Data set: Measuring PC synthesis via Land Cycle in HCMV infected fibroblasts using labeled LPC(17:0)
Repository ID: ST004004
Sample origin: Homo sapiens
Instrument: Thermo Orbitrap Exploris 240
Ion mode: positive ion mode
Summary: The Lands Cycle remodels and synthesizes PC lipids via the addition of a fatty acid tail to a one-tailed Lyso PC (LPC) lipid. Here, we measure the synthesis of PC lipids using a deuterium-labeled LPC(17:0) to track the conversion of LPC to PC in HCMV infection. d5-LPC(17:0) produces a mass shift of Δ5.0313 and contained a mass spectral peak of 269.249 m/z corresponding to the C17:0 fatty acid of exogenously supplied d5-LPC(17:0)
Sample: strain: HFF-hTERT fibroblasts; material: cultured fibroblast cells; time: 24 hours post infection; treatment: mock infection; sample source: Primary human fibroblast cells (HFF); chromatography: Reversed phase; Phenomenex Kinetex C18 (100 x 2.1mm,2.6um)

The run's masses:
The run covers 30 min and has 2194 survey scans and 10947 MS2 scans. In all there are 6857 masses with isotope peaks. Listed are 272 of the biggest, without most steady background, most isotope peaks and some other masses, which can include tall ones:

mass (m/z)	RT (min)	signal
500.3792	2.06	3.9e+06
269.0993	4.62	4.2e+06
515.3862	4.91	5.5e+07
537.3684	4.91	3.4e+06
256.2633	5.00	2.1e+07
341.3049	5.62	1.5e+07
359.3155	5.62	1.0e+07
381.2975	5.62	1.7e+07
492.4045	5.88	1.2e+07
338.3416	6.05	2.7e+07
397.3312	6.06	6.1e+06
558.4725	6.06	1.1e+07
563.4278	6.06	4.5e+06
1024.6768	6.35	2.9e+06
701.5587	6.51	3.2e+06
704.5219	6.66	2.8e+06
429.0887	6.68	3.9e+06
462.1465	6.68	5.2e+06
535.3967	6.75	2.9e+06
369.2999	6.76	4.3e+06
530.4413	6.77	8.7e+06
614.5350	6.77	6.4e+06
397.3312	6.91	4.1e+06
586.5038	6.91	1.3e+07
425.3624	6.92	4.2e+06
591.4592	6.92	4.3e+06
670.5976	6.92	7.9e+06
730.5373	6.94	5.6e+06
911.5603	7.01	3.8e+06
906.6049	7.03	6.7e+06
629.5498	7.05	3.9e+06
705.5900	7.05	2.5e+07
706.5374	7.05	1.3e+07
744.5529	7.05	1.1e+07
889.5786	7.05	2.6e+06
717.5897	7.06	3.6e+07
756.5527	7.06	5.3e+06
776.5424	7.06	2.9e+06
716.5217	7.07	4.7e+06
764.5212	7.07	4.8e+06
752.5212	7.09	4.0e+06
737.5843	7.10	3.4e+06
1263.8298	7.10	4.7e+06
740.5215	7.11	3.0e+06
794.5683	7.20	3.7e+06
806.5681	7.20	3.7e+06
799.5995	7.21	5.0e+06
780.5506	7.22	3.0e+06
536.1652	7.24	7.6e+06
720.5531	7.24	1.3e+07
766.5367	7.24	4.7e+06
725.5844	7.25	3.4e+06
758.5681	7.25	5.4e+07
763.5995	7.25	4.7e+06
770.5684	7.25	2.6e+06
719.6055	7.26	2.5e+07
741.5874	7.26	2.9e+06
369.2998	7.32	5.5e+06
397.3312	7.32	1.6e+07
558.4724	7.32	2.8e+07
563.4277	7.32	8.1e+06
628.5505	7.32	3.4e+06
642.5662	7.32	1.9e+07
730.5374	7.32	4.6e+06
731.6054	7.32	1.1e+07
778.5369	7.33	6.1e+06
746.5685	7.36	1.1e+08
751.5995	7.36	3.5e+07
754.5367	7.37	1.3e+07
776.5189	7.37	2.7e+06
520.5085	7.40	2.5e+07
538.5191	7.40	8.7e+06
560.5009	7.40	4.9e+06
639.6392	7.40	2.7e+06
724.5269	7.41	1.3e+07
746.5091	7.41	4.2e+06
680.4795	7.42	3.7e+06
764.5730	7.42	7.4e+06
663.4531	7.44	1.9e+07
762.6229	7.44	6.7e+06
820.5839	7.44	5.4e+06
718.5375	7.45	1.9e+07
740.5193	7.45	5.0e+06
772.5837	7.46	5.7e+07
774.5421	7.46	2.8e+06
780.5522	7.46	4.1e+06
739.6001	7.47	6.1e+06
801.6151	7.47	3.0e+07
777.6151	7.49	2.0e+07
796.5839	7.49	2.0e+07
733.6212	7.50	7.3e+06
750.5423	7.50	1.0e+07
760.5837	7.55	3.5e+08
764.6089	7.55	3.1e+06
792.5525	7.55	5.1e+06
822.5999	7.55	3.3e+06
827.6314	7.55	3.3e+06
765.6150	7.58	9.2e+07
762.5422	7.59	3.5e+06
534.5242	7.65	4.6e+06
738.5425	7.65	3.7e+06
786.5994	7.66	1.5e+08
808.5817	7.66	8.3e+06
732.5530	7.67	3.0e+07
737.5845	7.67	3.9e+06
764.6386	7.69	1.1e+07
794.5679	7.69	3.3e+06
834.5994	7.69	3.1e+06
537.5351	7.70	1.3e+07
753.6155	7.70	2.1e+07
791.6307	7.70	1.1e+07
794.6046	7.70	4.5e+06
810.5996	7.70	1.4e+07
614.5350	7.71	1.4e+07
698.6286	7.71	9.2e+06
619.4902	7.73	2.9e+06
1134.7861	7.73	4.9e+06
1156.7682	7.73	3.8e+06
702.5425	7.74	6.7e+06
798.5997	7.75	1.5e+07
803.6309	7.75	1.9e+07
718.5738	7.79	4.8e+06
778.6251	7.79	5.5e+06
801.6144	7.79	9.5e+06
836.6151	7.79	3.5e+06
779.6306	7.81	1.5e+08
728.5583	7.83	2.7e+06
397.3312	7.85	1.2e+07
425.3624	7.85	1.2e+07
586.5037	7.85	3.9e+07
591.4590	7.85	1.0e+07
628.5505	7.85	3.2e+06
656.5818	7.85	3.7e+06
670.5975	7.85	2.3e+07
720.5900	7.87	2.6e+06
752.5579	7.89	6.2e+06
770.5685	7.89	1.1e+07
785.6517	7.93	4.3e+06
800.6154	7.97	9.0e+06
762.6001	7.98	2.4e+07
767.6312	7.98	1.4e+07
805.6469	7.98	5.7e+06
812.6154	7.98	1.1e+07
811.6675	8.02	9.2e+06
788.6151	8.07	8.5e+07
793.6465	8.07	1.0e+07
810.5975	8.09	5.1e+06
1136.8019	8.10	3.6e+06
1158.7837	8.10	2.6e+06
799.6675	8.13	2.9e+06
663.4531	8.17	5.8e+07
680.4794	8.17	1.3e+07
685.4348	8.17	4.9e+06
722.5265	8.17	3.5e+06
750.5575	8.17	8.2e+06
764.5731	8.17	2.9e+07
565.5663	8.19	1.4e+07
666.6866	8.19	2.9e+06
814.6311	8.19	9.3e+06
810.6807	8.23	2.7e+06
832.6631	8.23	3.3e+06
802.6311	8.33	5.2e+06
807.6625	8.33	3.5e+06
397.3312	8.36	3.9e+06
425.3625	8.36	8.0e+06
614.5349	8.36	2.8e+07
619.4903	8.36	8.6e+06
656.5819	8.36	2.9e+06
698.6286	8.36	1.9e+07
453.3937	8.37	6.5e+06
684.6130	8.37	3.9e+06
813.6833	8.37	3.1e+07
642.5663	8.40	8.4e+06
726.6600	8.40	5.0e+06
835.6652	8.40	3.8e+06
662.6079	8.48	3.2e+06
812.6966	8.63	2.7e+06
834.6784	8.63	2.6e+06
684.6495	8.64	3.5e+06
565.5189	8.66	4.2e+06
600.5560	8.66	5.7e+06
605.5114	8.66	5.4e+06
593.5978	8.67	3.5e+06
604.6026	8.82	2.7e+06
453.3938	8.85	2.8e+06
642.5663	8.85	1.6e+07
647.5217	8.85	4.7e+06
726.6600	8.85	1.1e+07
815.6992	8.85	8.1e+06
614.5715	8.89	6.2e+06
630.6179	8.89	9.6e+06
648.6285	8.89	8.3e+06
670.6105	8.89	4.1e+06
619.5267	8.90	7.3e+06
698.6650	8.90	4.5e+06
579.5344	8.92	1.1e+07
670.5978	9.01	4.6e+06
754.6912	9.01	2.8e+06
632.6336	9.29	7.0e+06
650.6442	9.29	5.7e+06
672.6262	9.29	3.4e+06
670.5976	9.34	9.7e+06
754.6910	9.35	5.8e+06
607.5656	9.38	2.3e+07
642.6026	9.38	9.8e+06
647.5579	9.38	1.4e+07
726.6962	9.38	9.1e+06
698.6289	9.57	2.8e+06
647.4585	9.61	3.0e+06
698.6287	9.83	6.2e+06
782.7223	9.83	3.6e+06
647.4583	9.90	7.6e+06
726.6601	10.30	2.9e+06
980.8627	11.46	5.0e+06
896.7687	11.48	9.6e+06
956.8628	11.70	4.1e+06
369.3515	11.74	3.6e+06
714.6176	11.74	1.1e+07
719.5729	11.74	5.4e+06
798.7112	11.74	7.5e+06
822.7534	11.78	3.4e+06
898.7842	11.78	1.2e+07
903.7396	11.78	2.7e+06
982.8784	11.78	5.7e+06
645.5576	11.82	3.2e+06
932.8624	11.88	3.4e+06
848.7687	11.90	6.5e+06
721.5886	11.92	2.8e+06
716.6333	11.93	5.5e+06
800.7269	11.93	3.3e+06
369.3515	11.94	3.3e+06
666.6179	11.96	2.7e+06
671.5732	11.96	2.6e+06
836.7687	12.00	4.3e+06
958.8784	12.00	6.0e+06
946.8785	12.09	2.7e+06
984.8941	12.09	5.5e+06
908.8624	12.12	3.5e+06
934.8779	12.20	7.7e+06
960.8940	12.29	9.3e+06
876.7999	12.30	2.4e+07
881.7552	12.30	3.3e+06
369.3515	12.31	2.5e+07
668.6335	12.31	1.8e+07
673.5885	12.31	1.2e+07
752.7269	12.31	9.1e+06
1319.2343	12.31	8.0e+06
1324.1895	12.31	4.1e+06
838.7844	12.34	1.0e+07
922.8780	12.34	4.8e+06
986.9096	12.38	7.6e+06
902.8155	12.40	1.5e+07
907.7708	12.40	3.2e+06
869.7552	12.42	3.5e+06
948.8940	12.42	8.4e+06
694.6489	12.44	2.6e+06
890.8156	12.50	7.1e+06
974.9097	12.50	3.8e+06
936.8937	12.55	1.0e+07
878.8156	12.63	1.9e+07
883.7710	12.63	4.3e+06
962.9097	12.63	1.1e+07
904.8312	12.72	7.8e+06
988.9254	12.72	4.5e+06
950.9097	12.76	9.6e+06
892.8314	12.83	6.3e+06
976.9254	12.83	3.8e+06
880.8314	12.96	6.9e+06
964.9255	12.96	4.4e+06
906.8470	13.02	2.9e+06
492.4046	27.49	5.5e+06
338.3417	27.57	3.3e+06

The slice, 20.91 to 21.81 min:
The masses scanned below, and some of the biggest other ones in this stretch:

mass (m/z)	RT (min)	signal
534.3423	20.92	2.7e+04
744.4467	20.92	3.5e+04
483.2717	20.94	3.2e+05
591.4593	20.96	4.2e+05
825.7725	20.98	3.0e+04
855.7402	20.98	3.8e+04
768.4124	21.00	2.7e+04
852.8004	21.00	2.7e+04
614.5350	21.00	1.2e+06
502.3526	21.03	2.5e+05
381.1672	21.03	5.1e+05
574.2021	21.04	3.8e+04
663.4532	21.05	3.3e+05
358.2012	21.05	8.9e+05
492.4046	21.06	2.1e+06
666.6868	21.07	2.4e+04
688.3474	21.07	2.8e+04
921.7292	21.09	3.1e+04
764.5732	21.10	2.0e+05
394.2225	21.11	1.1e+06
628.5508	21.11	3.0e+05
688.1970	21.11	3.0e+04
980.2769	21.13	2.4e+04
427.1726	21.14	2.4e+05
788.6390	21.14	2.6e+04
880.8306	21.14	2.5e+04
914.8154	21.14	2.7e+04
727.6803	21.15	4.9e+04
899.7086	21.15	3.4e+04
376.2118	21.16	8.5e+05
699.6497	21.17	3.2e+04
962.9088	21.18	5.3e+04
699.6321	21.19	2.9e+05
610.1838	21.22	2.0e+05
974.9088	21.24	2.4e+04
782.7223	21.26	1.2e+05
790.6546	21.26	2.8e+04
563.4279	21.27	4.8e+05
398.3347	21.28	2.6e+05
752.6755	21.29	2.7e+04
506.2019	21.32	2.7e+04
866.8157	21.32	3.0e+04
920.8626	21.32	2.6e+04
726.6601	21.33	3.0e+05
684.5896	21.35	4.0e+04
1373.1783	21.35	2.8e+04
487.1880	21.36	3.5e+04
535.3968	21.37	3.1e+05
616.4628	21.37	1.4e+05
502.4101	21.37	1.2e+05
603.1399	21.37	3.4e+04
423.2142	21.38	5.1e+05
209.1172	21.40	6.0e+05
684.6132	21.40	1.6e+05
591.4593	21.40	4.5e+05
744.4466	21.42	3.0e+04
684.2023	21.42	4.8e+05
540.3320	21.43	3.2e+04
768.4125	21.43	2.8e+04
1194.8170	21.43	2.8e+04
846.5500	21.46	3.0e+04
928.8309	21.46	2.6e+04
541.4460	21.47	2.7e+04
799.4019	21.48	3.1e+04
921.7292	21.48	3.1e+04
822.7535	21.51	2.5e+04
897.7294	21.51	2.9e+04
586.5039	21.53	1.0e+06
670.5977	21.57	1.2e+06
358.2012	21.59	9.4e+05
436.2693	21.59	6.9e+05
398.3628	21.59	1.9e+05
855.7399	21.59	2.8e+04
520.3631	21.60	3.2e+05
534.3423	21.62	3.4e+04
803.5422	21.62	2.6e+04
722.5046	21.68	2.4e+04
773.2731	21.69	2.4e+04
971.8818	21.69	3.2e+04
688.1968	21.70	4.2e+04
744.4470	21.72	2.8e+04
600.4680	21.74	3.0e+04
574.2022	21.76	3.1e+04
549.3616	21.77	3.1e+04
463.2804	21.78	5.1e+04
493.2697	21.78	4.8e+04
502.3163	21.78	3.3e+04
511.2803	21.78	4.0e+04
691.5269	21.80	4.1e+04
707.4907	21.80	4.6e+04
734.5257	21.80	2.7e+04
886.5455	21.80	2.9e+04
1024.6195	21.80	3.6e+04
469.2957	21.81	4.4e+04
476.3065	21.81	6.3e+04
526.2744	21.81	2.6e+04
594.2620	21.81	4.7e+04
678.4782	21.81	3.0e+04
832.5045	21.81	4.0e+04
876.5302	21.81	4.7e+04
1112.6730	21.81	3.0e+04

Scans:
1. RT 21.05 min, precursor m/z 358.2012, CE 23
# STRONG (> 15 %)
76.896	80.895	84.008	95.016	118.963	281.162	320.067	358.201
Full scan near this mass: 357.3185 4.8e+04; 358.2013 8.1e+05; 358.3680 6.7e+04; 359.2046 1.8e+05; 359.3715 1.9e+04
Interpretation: Ion formula probably C21H28NO4+.

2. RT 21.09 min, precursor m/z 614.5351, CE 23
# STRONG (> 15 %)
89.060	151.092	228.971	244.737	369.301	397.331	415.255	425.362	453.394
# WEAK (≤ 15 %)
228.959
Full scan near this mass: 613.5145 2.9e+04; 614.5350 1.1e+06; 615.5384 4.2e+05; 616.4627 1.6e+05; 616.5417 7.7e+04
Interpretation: C36H72NO6+; most likely C36H68O6 as [M+NH4]+. No structure assigned. Estimated probability 0.95. Class: Glycerolipids.
Fragment ions:
m/z 369.301 C22H41O4+
m/z 397.331 C24H45O4+
m/z 425.362 C26H49O4+
m/z 453.394 C28H53O4+

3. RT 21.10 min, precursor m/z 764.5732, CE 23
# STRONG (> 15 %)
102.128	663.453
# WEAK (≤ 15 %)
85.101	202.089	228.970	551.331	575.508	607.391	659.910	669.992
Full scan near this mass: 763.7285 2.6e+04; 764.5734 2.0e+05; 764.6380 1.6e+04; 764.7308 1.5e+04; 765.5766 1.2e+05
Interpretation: Unknown.

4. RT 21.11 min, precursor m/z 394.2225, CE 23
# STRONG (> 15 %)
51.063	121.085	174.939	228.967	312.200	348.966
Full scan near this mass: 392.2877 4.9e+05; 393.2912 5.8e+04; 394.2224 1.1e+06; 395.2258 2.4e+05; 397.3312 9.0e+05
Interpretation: Ion formula probably C21H32NO6+. This scan alone may not settle the call.

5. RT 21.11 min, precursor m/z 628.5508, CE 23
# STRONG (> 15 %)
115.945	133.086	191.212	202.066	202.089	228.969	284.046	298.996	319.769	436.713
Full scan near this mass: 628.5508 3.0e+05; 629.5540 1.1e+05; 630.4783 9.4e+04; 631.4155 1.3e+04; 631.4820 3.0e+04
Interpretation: Ion formula probably C37H74NO6+. Much of the strong signal is not assigned to this ion.

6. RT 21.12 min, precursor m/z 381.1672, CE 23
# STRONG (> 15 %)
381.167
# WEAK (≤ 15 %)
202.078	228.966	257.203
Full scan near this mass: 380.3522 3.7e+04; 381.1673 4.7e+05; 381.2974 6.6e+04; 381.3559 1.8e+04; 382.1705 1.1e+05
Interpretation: Ion formula probably C21H26NaO5+. This ion alone may not settle the call. Estimated probability 0.81.
Fragment ions:
m/z 202.078 C16H10+•
m/z 381.167 precursor

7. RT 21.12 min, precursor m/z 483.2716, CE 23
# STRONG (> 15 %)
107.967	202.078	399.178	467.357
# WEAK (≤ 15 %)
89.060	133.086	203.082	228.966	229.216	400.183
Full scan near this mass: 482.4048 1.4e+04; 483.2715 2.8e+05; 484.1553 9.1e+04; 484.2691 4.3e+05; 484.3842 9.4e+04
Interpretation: Not annotated.

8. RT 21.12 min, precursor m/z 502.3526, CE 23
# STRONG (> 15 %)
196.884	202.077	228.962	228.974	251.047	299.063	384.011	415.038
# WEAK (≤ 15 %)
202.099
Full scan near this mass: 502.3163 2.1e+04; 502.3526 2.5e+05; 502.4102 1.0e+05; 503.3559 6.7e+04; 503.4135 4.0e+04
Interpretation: Likely siloxane background ion. Estimated probability 0.95.

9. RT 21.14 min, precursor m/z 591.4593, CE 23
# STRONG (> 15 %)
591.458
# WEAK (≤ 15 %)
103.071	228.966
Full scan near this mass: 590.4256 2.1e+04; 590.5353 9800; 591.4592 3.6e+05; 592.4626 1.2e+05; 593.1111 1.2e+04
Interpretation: Ion formula probably C34H64NaO6+. This scan alone may not settle the call.

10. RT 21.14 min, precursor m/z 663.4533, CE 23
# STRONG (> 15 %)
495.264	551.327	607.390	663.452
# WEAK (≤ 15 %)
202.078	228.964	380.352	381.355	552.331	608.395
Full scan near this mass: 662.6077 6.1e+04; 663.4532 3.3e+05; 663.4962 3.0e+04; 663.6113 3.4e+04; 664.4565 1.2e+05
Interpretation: [M+H]+ of C42H63O4P, probably Tris(2,4-di-tert-butylphenyl)phosphate, CC(C)(C)c1ccc(OP(=O)(Oc2ccc(C(C)(C)C)cc2C(C)(C)C)Oc2ccc(C(C)(C)C)cc2C(C)(C)C)c(C(C)(C)C)c1. Estimated probability 0.78. Class: Organic phosphoric acids and derivatives.
Structure candidates for C42H63O4P [M+H]+, most likely first:
Tris(2,4-di-tert-butylphenyl)phosphate, CC(C)(C)c1ccc(OP(=O)(Oc2ccc(C(C)(C)C)cc2C(C)(C)C)Oc2ccc(C(C)(C)C)cc2C(C)(C)C)c(C(C)(C)C)c1 (0.78)
other (0.22)
Fragment ions:
m/z 495.264 C30H40O4P+
m/z 551.327 C34H48O4P+
m/z 607.390 C38H56O4P+ loss of C4H8
m/z 663.452 precursor

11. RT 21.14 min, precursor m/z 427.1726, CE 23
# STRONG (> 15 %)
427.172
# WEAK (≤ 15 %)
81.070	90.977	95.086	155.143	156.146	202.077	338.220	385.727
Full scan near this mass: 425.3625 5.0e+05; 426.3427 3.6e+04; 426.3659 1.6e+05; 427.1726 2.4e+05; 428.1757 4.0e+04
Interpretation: Not annotated.

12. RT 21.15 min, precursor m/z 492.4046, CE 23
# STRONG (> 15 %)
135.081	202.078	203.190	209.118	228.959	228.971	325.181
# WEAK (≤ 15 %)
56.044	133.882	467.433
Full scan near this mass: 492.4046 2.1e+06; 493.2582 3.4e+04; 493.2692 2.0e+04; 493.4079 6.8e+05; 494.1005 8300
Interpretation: Ion formula probably C30H54NO4+. This scan alone may not settle the call.

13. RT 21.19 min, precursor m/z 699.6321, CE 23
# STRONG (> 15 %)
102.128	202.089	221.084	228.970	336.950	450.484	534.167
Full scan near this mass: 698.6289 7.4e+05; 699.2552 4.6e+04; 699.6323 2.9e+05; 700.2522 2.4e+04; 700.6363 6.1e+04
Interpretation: Composition C42H84NO6+; not identified further. The selected precursor is its M+1 isotope peak.

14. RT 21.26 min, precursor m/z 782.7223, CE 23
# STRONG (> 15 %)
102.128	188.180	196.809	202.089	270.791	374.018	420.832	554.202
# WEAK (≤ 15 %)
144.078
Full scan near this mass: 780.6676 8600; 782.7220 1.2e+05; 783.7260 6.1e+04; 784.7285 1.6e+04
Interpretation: Composition C48H96NO6+; not identified further.

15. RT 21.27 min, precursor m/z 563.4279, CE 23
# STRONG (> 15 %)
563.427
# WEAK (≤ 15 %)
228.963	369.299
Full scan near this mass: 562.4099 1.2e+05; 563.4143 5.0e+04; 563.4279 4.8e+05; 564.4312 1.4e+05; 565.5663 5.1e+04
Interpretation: Composition C32H60NaO6+; not identified further.

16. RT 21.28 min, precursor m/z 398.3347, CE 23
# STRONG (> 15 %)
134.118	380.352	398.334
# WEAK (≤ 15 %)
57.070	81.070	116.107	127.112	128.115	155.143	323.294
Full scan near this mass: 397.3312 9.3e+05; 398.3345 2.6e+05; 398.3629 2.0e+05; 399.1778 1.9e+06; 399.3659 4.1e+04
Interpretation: Composition C24H45O4+; not identified further. The selected precursor is its M+1 isotope peak.

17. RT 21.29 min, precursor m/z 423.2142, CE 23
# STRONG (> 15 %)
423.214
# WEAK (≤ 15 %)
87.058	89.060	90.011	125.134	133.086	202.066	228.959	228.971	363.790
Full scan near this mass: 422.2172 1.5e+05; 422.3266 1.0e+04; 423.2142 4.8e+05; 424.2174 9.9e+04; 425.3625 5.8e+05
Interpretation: No annotation.

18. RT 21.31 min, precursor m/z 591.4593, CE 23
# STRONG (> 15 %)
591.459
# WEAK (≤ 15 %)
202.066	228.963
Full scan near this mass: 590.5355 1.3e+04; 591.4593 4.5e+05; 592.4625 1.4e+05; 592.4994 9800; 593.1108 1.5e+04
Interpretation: Ion formula probably C34H64NaO6+. This scan alone may not settle the call.

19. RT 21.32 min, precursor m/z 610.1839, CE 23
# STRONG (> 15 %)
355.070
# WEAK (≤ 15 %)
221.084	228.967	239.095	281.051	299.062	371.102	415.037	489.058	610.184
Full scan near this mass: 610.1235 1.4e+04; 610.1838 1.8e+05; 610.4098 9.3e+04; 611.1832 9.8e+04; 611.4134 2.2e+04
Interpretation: Likely siloxane background ion. Estimated probability 0.95.

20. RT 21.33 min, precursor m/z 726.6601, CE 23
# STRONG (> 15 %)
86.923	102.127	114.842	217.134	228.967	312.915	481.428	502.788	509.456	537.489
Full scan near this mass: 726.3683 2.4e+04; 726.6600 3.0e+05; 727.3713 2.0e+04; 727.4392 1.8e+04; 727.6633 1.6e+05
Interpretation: Ion formula probably C44H88NO6+. Estimated probability 0.82. Class: Glycerolipids.
Fragment ions:
m/z 509.456 C32H61O4+
m/z 537.489 C34H65O4+

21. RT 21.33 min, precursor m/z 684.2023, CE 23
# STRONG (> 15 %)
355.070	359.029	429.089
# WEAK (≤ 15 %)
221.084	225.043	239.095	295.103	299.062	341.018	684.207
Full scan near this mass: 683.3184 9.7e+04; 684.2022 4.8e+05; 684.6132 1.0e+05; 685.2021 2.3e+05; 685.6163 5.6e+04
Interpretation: Likely siloxane background ion. Estimated probability 0.95.

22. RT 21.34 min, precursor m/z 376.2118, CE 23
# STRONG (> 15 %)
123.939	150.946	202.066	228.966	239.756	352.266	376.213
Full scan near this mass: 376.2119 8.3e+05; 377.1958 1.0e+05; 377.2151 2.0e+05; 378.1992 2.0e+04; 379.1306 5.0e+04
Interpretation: Ion formula probably C21H30NO5+. This scan alone may not settle the call. Much of the strong signal is not assigned to this ion.

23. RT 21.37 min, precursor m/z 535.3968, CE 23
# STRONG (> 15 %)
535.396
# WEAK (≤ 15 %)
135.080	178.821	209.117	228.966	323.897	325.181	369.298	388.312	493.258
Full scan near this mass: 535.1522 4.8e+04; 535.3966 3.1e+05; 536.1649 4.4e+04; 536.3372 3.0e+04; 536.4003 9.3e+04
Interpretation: Ion formula probably C30H56NaO6+. This ion alone may not settle the call.

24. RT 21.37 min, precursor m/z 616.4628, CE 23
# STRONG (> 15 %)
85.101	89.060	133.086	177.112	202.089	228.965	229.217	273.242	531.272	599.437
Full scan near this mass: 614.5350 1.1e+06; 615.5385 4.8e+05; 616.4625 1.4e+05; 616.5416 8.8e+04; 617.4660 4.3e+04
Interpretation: C30H66NO11+; most likely C30H62O11 as [M+NH4]+. No structure assigned. Estimated probability 0.90. Class: Organooxygen compounds.
Structure candidates for C30H62O11 [M+NH4]+, most likely first:
CCCCCCCCCCOCCOCCOCCOCCOCCOCCOCCOCCOCCOCCO (0.50)
CCCCCCCCCCC(O)COCCOCCOCCOCCOCCOCCOCCOCCOCCO (0.03)
other (0.47)
Fragment ions:
m/z 85.101 C6H13+
m/z 89.060 C4H9O2+
m/z 133.086 C6H13O3+
m/z 177.112 C8H17O4+
m/z 229.217 C14H29O2+
m/z 273.242 C16H33O3+
m/z 599.437 C30H63O11+ loss of NH3

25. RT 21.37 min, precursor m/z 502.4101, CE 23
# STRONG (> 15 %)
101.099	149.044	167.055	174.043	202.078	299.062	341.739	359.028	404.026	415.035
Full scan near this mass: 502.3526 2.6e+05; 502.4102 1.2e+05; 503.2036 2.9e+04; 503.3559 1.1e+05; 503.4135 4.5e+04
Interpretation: Likely siloxane background ion. Estimated probability 0.95. The spectrum may be mixed.

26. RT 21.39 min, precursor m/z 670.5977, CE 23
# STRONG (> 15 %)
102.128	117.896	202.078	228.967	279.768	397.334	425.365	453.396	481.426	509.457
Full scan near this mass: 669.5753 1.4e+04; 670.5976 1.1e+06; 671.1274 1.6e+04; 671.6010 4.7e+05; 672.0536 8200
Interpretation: Composition C40H80NO6+; not identified further. This scan alone may not settle the call.

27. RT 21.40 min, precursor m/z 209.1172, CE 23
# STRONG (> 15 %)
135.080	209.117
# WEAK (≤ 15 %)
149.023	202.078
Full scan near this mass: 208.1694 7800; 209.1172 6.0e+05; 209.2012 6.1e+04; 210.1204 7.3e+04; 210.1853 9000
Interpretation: C12H17O3+; most likely C12H16O3 as [M+H]+. No structure assigned. Estimated probability 0.80.
Fragment ions:
m/z 135.080 C9H11O+ loss of C3H6O2
m/z 209.117 precursor

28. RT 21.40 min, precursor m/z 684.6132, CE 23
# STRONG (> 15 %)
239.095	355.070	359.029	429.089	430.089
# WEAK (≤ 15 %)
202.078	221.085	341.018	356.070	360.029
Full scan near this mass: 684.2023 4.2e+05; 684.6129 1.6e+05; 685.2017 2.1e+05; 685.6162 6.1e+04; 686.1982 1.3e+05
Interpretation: Likely siloxane background ion. Estimated probability 0.95. The spectrum may be mixed.

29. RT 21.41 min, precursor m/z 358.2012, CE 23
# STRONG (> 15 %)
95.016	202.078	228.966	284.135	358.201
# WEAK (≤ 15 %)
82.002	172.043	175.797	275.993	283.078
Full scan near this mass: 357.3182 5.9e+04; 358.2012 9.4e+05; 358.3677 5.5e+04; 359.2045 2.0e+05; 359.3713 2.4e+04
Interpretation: Ion formula probably C21H28NO4+. This scan alone may not settle the call.

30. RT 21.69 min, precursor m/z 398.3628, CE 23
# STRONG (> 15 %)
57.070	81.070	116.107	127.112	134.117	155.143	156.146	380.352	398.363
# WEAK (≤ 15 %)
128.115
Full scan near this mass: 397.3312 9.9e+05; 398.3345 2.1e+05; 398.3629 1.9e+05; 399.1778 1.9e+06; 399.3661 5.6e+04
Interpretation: A weak lead: FA 18:1 amide of diisopropanolamine, C24H47NO3, [M+H]+. Estimated probability 0.58. The spectrum may be mixed.
Fragment ions:
m/z 57.070 C4H9+
m/z 81.070 C6H9+
m/z 116.107 C6H14NO+
m/z 127.112 C8H15O+
m/z 134.117 C6H16NO2+
m/z 155.143 C10H19O+
m/z 380.352 C24H46NO2+ loss of H2O
m/z 398.363 precursor

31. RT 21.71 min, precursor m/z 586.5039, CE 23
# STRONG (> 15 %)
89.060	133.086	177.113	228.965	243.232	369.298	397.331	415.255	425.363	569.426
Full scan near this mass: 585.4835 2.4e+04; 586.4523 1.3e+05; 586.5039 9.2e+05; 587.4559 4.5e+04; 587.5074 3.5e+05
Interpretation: Ion formula probably C34H68NO6+.
Fragment ions:
m/z 243.232 C15H31O2+
m/z 397.331 C24H45O4+
m/z 425.363 C26H49O4+

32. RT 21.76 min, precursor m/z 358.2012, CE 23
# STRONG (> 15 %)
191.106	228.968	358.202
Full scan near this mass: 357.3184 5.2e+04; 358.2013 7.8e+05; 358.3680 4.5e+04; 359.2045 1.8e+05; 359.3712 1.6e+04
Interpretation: Ion formula probably C21H28NO4+. This scan alone may not settle the call.

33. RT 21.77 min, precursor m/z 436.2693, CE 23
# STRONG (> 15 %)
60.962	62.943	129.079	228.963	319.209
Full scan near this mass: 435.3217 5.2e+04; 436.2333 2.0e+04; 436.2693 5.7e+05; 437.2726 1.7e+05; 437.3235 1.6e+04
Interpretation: Ion formula probably C24H38NO6+. This scan alone may not settle the call. Much of the strong signal is not assigned to this ion.

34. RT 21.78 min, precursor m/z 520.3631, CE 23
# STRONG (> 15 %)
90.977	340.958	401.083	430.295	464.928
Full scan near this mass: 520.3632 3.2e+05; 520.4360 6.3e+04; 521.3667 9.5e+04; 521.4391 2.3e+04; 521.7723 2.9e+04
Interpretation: Ion formula probably C30H50NO6+. Much of the strong signal is not assigned to this ion.

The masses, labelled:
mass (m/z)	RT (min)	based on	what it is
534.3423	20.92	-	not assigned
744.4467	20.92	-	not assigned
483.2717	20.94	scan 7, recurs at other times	not assigned (perhaps background, or a peak's tail)
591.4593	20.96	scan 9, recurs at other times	tentatively C34H64NaO6+ (perhaps background, or a peak's tail)
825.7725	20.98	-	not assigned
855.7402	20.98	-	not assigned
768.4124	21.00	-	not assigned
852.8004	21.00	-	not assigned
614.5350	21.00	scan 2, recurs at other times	probably C36H68O6 [M+NH4]+ (perhaps background, or a peak's tail)
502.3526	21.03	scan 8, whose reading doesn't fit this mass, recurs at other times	not assigned (perhaps background, or a peak's tail)
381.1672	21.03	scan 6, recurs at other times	tentatively C21H26NaO5+ (perhaps background, or a peak's tail)
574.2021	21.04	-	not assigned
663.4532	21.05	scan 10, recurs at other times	likely Tris(2,4-di-tert-butylphenyl)phosphate, C42H63O4P [M+H]+, usually a lab contaminant (perhaps background, or a peak's tail)
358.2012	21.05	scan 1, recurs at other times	tentatively C21H28NO4+ (perhaps background, or a peak's tail)
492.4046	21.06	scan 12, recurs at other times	tentatively C30H54NO4+ (perhaps background, or a peak's tail)
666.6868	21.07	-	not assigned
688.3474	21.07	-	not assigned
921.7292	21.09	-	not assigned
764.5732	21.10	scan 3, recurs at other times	not assigned (perhaps background, or a peak's tail)
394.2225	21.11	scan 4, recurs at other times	tentatively C21H32NO6+ (perhaps background, or a peak's tail)
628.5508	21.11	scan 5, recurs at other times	tentatively C37H74NO6+ (the spectrum may be mixed) (perhaps background, or a peak's tail)
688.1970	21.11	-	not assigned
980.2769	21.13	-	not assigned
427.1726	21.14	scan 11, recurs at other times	not assigned (perhaps background, or a peak's tail)
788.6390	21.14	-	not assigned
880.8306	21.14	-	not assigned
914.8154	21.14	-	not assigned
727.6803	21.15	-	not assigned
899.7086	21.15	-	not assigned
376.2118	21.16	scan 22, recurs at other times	tentatively C21H30NO5+ (the spectrum may be mixed) (perhaps background, or a peak's tail)
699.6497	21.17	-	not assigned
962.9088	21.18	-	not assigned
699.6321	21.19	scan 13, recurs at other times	perhaps an isotope peak of C42H84NO6+ (perhaps background, or a peak's tail)
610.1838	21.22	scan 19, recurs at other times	probably a siloxane background ion (perhaps background, or a peak's tail)
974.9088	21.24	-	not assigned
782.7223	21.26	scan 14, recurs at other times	probably C48H96NO6+ (perhaps background, or a peak's tail)
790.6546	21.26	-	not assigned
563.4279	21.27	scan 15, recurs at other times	probably C32H60NaO6+ (perhaps background, or a peak's tail)
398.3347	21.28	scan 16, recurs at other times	perhaps an isotope peak of C24H45O4+ (perhaps background, or a peak's tail)
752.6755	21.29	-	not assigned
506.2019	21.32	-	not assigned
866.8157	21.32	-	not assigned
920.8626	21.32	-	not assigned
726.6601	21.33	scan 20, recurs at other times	tentatively C44H88NO6+ (perhaps background, or a peak's tail)
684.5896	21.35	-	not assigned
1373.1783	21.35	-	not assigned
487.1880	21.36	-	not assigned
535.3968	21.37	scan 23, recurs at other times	tentatively C30H56NaO6+ (perhaps background, or a peak's tail)
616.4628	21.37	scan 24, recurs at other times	probably C30H62O11 [M+NH4]+ (perhaps background, or a peak's tail)
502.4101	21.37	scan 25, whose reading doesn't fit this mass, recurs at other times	not assigned (perhaps background, or a peak's tail)
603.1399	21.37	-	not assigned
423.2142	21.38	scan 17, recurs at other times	not assigned (perhaps background, or a peak's tail)
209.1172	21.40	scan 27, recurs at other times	probably C12H16O3 [M+H]+ (perhaps background, or a peak's tail)
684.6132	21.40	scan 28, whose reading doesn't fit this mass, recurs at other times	not assigned (perhaps background, or a peak's tail)
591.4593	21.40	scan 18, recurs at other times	tentatively C34H64NaO6+ (perhaps background, or a peak's tail)
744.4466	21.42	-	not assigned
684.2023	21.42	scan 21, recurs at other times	probably a siloxane background ion (perhaps background, or a peak's tail)
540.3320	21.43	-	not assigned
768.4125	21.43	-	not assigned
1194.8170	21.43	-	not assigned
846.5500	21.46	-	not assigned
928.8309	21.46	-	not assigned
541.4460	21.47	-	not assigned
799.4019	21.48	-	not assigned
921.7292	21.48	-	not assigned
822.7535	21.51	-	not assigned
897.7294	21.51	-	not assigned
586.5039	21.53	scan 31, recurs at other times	tentatively C34H68NO6+ (perhaps background, or a peak's tail)
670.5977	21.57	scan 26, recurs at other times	probably C40H80NO6+ (perhaps background, or a peak's tail)
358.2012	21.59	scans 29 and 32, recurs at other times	tentatively C21H28NO4+ (perhaps background, or a peak's tail)
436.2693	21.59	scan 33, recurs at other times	tentatively C24H38NO6+ (the spectrum may be mixed) (perhaps background, or a peak's tail)
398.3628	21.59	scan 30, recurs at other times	tentatively FA 18:1 amide of diisopropanolamine, C24H47NO3 [M+H]+ (the spectrum may be mixed), usually a lab contaminant (perhaps background, or a peak's tail)
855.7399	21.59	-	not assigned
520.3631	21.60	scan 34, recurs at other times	tentatively C30H50NO6+ (the spectrum may be mixed) (perhaps background, or a peak's tail)
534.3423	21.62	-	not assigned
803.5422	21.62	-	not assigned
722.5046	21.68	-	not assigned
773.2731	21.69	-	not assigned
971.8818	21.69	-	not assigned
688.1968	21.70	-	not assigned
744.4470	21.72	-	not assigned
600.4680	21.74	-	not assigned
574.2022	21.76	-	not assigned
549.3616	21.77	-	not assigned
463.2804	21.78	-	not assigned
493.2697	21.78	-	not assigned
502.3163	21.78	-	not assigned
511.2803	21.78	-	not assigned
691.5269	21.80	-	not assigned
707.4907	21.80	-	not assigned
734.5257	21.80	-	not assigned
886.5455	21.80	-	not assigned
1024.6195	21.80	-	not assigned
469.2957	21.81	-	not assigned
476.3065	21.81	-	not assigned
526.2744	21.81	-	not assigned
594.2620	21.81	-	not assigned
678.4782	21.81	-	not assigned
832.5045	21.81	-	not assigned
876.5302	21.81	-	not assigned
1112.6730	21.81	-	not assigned